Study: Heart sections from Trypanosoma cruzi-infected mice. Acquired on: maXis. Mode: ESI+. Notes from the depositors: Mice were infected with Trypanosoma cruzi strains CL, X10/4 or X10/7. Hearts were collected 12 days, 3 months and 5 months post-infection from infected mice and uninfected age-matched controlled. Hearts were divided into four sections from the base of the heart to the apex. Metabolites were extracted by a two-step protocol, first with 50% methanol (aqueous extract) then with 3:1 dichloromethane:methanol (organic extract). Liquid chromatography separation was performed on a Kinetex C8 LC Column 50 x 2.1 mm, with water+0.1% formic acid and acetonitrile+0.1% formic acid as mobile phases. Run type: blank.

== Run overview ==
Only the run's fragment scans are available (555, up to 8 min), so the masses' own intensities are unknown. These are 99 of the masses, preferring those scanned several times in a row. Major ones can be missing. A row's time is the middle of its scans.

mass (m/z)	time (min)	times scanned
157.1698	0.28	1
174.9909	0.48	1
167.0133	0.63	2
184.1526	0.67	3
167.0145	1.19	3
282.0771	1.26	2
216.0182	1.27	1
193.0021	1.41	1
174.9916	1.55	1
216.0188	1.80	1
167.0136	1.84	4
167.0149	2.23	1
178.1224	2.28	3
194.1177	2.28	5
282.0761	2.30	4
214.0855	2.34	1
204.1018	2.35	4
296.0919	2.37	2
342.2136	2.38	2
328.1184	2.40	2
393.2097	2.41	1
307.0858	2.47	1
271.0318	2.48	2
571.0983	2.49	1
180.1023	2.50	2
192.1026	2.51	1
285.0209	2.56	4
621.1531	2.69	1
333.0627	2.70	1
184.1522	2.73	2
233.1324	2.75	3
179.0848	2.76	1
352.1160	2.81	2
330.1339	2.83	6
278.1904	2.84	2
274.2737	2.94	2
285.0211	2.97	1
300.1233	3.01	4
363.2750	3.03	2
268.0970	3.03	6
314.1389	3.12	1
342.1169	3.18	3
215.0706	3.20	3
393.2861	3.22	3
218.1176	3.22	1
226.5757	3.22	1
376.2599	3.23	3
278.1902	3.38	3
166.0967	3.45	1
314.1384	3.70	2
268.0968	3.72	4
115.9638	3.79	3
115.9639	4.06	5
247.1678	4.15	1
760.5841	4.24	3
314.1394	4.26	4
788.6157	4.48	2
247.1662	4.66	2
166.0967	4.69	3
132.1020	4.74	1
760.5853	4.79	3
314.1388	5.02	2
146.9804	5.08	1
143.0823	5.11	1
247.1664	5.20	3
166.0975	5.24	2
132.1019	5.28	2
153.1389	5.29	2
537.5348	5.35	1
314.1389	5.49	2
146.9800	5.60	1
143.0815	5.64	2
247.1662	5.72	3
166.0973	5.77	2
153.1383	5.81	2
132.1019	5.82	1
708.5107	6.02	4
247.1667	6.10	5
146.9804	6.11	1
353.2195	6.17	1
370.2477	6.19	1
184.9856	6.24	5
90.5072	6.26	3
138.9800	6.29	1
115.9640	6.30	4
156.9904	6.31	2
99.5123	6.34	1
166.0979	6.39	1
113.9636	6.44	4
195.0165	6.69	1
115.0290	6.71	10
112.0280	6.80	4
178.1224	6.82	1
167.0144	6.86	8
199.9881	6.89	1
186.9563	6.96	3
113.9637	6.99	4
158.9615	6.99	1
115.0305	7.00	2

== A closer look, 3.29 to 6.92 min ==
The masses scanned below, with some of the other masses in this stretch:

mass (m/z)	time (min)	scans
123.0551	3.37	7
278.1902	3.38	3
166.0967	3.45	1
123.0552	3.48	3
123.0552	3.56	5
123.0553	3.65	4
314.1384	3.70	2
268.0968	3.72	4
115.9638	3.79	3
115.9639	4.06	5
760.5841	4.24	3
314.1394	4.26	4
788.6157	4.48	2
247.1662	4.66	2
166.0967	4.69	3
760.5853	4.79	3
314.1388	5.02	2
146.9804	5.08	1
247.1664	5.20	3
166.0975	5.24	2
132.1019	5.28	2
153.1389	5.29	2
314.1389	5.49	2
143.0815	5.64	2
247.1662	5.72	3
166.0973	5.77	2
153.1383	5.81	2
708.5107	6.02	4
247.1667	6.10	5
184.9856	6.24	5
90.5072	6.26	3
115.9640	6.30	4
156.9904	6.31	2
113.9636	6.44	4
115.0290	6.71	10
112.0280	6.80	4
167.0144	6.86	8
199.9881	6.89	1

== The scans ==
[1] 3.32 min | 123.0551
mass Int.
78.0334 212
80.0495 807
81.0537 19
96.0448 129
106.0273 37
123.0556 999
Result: Best structure, with high confidence: Nicotinamide, NC(=O)c1cccnc1 (C6H6N2O, [M+H]+). (p = 0.91). Likely class: Pyridines and derivatives.
Structure candidates for C6H6N2O [M+H]+, most likely first:
  Nicotinamide, NC(=O)c1cccnc1 91%
  other 9%
Peaks:
  m/z 78.0334 C5H4N+ (CH3NO lost)
  m/z 80.0495 C5H6N+ (HNCO lost)
  m/z 96.0448 C5H6NO+ (HCN lost)
  m/z 106.0273 C6H4NO+ (NH3 lost)
  m/z 123.0556 precursor

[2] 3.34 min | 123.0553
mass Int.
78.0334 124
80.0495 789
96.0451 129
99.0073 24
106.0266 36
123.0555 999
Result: Best structure, with high confidence: Nicotinamide, NC(=O)c1cccnc1 (C6H6N2O, [M+H]+). (p = 0.90). Likely class: Pyridines and derivatives.
Structure candidates for C6H6N2O [M+H]+, most likely first:
  Nicotinamide, NC(=O)c1cccnc1 90%
  other 10%
Peaks:
  m/z 78.0334 C5H4N+ (CH3NO lost)
  m/z 80.0495 C5H6N+ (HNCO lost)
  m/z 96.0451 C5H6NO+ (HCN lost)
  m/z 123.0555 precursor

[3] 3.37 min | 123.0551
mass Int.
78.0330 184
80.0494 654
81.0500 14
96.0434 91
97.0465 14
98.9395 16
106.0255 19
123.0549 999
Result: Best structure, with high confidence: Nicotinamide, NC(=O)c1cccnc1 (C6H6N2O, [M+H]+). (p = 0.90). Likely class: Pyridines and derivatives.
Structure candidates for C6H6N2O [M+H]+, most likely first:
  Nicotinamide, NC(=O)c1cccnc1 90%
  other 10%
Peaks:
  m/z 78.0330 C5H4N+ (CH3NO lost)
  m/z 80.0494 C5H6N+ (HNCO lost)
  m/z 96.0434 C5H6NO+ (HCN lost)
  m/z 123.0549 precursor

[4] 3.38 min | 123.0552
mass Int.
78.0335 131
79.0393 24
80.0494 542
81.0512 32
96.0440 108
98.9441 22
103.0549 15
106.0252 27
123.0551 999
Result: Best structure, with high confidence: Nicotinamide, NC(=O)c1cccnc1 (C6H6N2O, [M+H]+). (p = 0.90). Likely class: Pyridines and derivatives.
Structure candidates for C6H6N2O [M+H]+, most likely first:
  Nicotinamide, NC(=O)c1cccnc1 90%
  other 10%
Peaks:
  m/z 78.0335 C5H4N+ (CH3NO lost)
  m/z 80.0494 C5H6N+ (HNCO lost)
  m/z 96.0440 C5H6NO+ (HCN lost)
  m/z 123.0551 precursor

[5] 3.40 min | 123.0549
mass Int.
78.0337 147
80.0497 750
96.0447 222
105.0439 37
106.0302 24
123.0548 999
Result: Best structure, with high confidence: Nicotinamide, NC(=O)c1cccnc1 (C6H6N2O, [M+H]+). (p = 0.90). Likely class: Pyridines and derivatives.
Structure candidates for C6H6N2O [M+H]+, most likely first:
  Nicotinamide, NC(=O)c1cccnc1 90%
  other 10%
Peaks:
  m/z 78.0337 C5H4N+ (CH3NO lost)
  m/z 80.0497 C5H6N+ (HNCO lost)
  m/z 96.0447 C5H6NO+ (HCN lost)
  m/z 105.0439 C6H5N2+ (H2O lost)
  m/z 123.0548 precursor

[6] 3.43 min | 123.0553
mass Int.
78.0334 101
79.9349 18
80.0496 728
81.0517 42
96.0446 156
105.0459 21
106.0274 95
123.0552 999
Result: Best structure, with high confidence: Nicotinamide, NC(=O)c1cccnc1 (C6H6N2O, [M+H]+). (p = 0.91). Likely class: Pyridines and derivatives.
Structure candidates for C6H6N2O [M+H]+, most likely first:
  Nicotinamide, NC(=O)c1cccnc1 91%
  other 9%
Peaks:
  m/z 78.0334 C5H4N+ (CH3NO lost)
  m/z 80.0496 C5H6N+ (HNCO lost)
  m/z 96.0446 C5H6NO+ (HCN lost)
  m/z 106.0274 C6H4NO+ (NH3 lost)
  m/z 123.0552 precursor

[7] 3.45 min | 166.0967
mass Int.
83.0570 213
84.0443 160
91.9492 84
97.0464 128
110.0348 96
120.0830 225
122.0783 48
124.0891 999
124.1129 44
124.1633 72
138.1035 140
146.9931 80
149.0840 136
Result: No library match. Tentative formulas, best first: C8H12N3O+, score 0.11.

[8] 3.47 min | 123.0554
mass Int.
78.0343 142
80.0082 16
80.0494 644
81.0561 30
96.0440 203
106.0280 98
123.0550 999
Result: Best structure, with high confidence: Nicotinamide, NC(=O)c1cccnc1 (C6H6N2O, [M+H]+). (p = 0.91). Likely class: Pyridines and derivatives.
Structure candidates for C6H6N2O [M+H]+, most likely first:
  Nicotinamide, NC(=O)c1cccnc1 91%
  other 9%
Peaks:
  m/z 78.0343 C5H4N+ (CH3NO lost)
  m/z 80.0494 C5H6N+ (HNCO lost)
  m/z 96.0440 C5H6NO+ (HCN lost)
  m/z 106.0280 C6H4NO+ (NH3 lost)
  m/z 123.0550 precursor

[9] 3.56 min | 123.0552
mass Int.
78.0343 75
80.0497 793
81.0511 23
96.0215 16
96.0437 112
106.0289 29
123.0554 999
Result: Best structure, with high confidence: Nicotinamide, NC(=O)c1cccnc1 (C6H6N2O, [M+H]+). (p = 0.90). Likely class: Pyridines and derivatives.
Structure candidates for C6H6N2O [M+H]+, most likely first:
  Nicotinamide, NC(=O)c1cccnc1 90%
  other 10%
Peaks:
  m/z 78.0343 C5H4N+ (CH3NO lost)
  m/z 80.0497 C5H6N+ (HNCO lost)
  m/z 96.0437 C5H6NO+ (HCN lost)
  m/z 123.0554 precursor

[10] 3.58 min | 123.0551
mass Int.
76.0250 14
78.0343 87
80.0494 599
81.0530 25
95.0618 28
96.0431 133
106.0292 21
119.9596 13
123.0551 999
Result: Best structure, with high confidence: Nicotinamide, NC(=O)c1cccnc1 (C6H6N2O, [M+H]+). (p = 0.90). Likely class: Pyridines and derivatives.
Structure candidates for C6H6N2O [M+H]+, most likely first:
  Nicotinamide, NC(=O)c1cccnc1 90%
  other 10%
Peaks:
  m/z 78.0343 C5H4N+ (CH3NO lost)
  m/z 80.0494 C5H6N+ (HNCO lost)
  m/z 95.0618 C5H7N2+ (CO lost)
  m/z 96.0431 C5H6NO+ (HCN lost)
  m/z 123.0551 precursor

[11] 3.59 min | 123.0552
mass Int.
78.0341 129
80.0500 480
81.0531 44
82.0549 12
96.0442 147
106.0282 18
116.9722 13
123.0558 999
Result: Best structure, with high confidence: Nicotinamide, NC(=O)c1cccnc1 (C6H6N2O, [M+H]+). (p = 0.91). Likely class: Pyridines and derivatives.
Structure candidates for C6H6N2O [M+H]+, most likely first:
  Nicotinamide, NC(=O)c1cccnc1 91%
  other 9%
Peaks:
  m/z 78.0341 C5H4N+ (CH3NO lost)
  m/z 80.0500 C5H6N+ (HNCO lost)
  m/z 96.0442 C5H6NO+ (HCN lost)
  m/z 123.0558 precursor

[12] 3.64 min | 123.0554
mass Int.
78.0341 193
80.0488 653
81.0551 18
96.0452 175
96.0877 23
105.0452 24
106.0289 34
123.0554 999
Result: Best structure, with high confidence: Nicotinamide, NC(=O)c1cccnc1 (C6H6N2O, [M+H]+). (p = 0.90). Likely class: Pyridines and derivatives.
Structure candidates for C6H6N2O [M+H]+, most likely first:
  Nicotinamide, NC(=O)c1cccnc1 90%
  other 10%
Peaks:
  m/z 78.0341 C5H4N+ (CH3NO lost)
  m/z 80.0488 C5H6N+ (HNCO lost)
  m/z 96.0452 C5H6NO+ (HCN lost)
  m/z 106.0289 C6H4NO+ (NH3 lost)
  m/z 123.0554 precursor

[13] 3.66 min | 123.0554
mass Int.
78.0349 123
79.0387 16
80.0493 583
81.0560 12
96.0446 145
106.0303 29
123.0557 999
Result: Best structure, with high confidence: Nicotinamide, NC(=O)c1cccnc1 (C6H6N2O, [M+H]+). (p = 0.91). Likely class: Pyridines and derivatives.
Structure candidates for C6H6N2O [M+H]+, most likely first:
  Nicotinamide, NC(=O)c1cccnc1 91%
  other 9%
Peaks:
  m/z 78.0349 C5H4N+ (CH3NO lost)
  m/z 80.0493 C5H6N+ (HNCO lost)
  m/z 96.0446 C5H6NO+ (HCN lost)
  m/z 106.0303 C6H4NO+ (NH3 lost)
  m/z 123.0557 precursor

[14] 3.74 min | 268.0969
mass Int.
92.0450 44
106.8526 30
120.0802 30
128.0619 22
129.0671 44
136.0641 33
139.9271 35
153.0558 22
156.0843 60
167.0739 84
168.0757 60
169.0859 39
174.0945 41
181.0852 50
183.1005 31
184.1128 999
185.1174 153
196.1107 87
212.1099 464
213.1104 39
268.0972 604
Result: Tentative composition C16H14NO3+. Possibly formed in the source. (p = 0.89).
Peaks:
  m/z 184.1128 C13H14N+ (C3O3 lost)
  m/z 196.1107 C14H14N+ (C2O3 lost)
  m/z 268.0972 precursor

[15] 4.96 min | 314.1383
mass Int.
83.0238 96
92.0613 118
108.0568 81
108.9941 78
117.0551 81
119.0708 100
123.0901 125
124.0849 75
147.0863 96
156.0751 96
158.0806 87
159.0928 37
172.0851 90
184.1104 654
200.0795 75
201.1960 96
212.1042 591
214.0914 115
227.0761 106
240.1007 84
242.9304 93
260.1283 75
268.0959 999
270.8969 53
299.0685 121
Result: Tentatively Coumarin 314, CCOC(=O)c1cc2cc3c4c(c2oc1=O)CCCN4CCC3 (C18H19NO4, [M+H]+). (p = 0.58).
Structure candidates for C18H19NO4 [M+H]+, most likely first:
  Coumarin 314, CCOC(=O)c1cc2cc3c4c(c2oc1=O)CCCN4CCC3 58%
  other 42%
Peaks:
  m/z 117.0551 C5H9O3+
  m/z 119.0708 C5H11O3+
  m/z 158.0806 C7H12NO3+
  m/z 240.1007 C15H14NO2+ (C3H6O2 lost)
  m/z 260.1283 C15H18NO3+ (C3H2O lost)
  m/z 268.0959 C16H14NO3+ (C2H6O lost)

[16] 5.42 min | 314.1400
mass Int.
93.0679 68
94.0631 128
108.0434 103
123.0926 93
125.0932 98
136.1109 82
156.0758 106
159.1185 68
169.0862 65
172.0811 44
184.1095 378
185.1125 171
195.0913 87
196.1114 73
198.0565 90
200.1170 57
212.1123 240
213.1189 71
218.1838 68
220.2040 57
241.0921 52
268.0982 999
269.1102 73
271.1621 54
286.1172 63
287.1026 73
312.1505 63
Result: Tentatively Coumarin 314, CCOC(=O)c1cc2cc3c4c(c2oc1=O)CCCN4CCC3 (C18H19NO4, [M+H]+). (p = 0.58).
Structure candidates for C18H19NO4 [M+H]+, most likely first:
  Coumarin 314, CCOC(=O)c1cc2cc3c4c(c2oc1=O)CCCN4CCC3 58%
  other 42%
Peaks:
  m/z 108.0434 C6H6NO+
  m/z 136.1109 C9H14N+
  m/z 159.1185 C12H15+
  m/z 169.0862 C9H13O3+
  m/z 196.1114 C14H14N+
  m/z 198.0565 C12H8NO2+
  m/z 268.0982 C16H14NO3+ (C2H6O lost)

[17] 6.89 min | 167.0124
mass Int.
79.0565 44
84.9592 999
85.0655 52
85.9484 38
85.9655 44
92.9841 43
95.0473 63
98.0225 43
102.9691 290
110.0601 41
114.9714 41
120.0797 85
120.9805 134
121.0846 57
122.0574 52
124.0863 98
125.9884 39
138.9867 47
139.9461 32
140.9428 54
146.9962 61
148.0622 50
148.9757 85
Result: Reads as calcium adduct ion (CaC5H7N2O2+). (p = 0.83)

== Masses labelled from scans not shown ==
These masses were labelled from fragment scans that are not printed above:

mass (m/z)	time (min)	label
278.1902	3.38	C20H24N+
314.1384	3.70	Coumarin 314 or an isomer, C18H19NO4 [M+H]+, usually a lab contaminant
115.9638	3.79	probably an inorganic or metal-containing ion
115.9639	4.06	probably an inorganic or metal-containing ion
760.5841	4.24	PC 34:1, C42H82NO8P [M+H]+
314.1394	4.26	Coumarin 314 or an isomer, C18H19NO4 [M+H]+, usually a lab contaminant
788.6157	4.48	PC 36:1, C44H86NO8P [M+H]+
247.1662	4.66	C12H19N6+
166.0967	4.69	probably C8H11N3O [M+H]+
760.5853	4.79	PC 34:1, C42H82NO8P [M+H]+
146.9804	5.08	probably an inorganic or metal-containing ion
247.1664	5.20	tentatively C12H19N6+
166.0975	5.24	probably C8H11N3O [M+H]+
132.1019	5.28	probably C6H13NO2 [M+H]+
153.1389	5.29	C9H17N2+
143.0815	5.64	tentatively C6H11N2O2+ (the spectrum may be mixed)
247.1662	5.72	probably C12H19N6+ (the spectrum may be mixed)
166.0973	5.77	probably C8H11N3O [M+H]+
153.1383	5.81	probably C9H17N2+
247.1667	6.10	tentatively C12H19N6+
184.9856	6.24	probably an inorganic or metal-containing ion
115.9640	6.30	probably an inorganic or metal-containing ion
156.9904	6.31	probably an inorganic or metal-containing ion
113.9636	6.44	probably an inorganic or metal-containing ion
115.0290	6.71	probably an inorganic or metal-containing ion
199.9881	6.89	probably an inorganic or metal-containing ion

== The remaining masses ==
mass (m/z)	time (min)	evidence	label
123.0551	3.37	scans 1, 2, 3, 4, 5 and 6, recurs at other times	Nicotinamide, C6H6N2O [M+H]+ (perhaps background, or a peak's tail)
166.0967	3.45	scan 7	unassigned
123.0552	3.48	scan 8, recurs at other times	Nicotinamide, C6H6N2O [M+H]+ (perhaps background, or a peak's tail)
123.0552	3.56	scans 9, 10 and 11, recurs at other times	Nicotinamide, C6H6N2O [M+H]+ (perhaps background, or a peak's tail)
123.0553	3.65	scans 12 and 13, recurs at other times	Nicotinamide, C6H6N2O [M+H]+ (perhaps background, or a peak's tail)
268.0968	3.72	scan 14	tentatively C16H14NO3+
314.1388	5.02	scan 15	tentatively Coumarin 314, C18H19NO4 [M+H]+, usually a lab contaminant
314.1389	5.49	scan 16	tentatively Coumarin 314, C18H19NO4 [M+H]+, usually a lab contaminant
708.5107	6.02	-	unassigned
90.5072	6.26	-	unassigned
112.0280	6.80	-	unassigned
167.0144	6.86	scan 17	probably a calcium adduct ion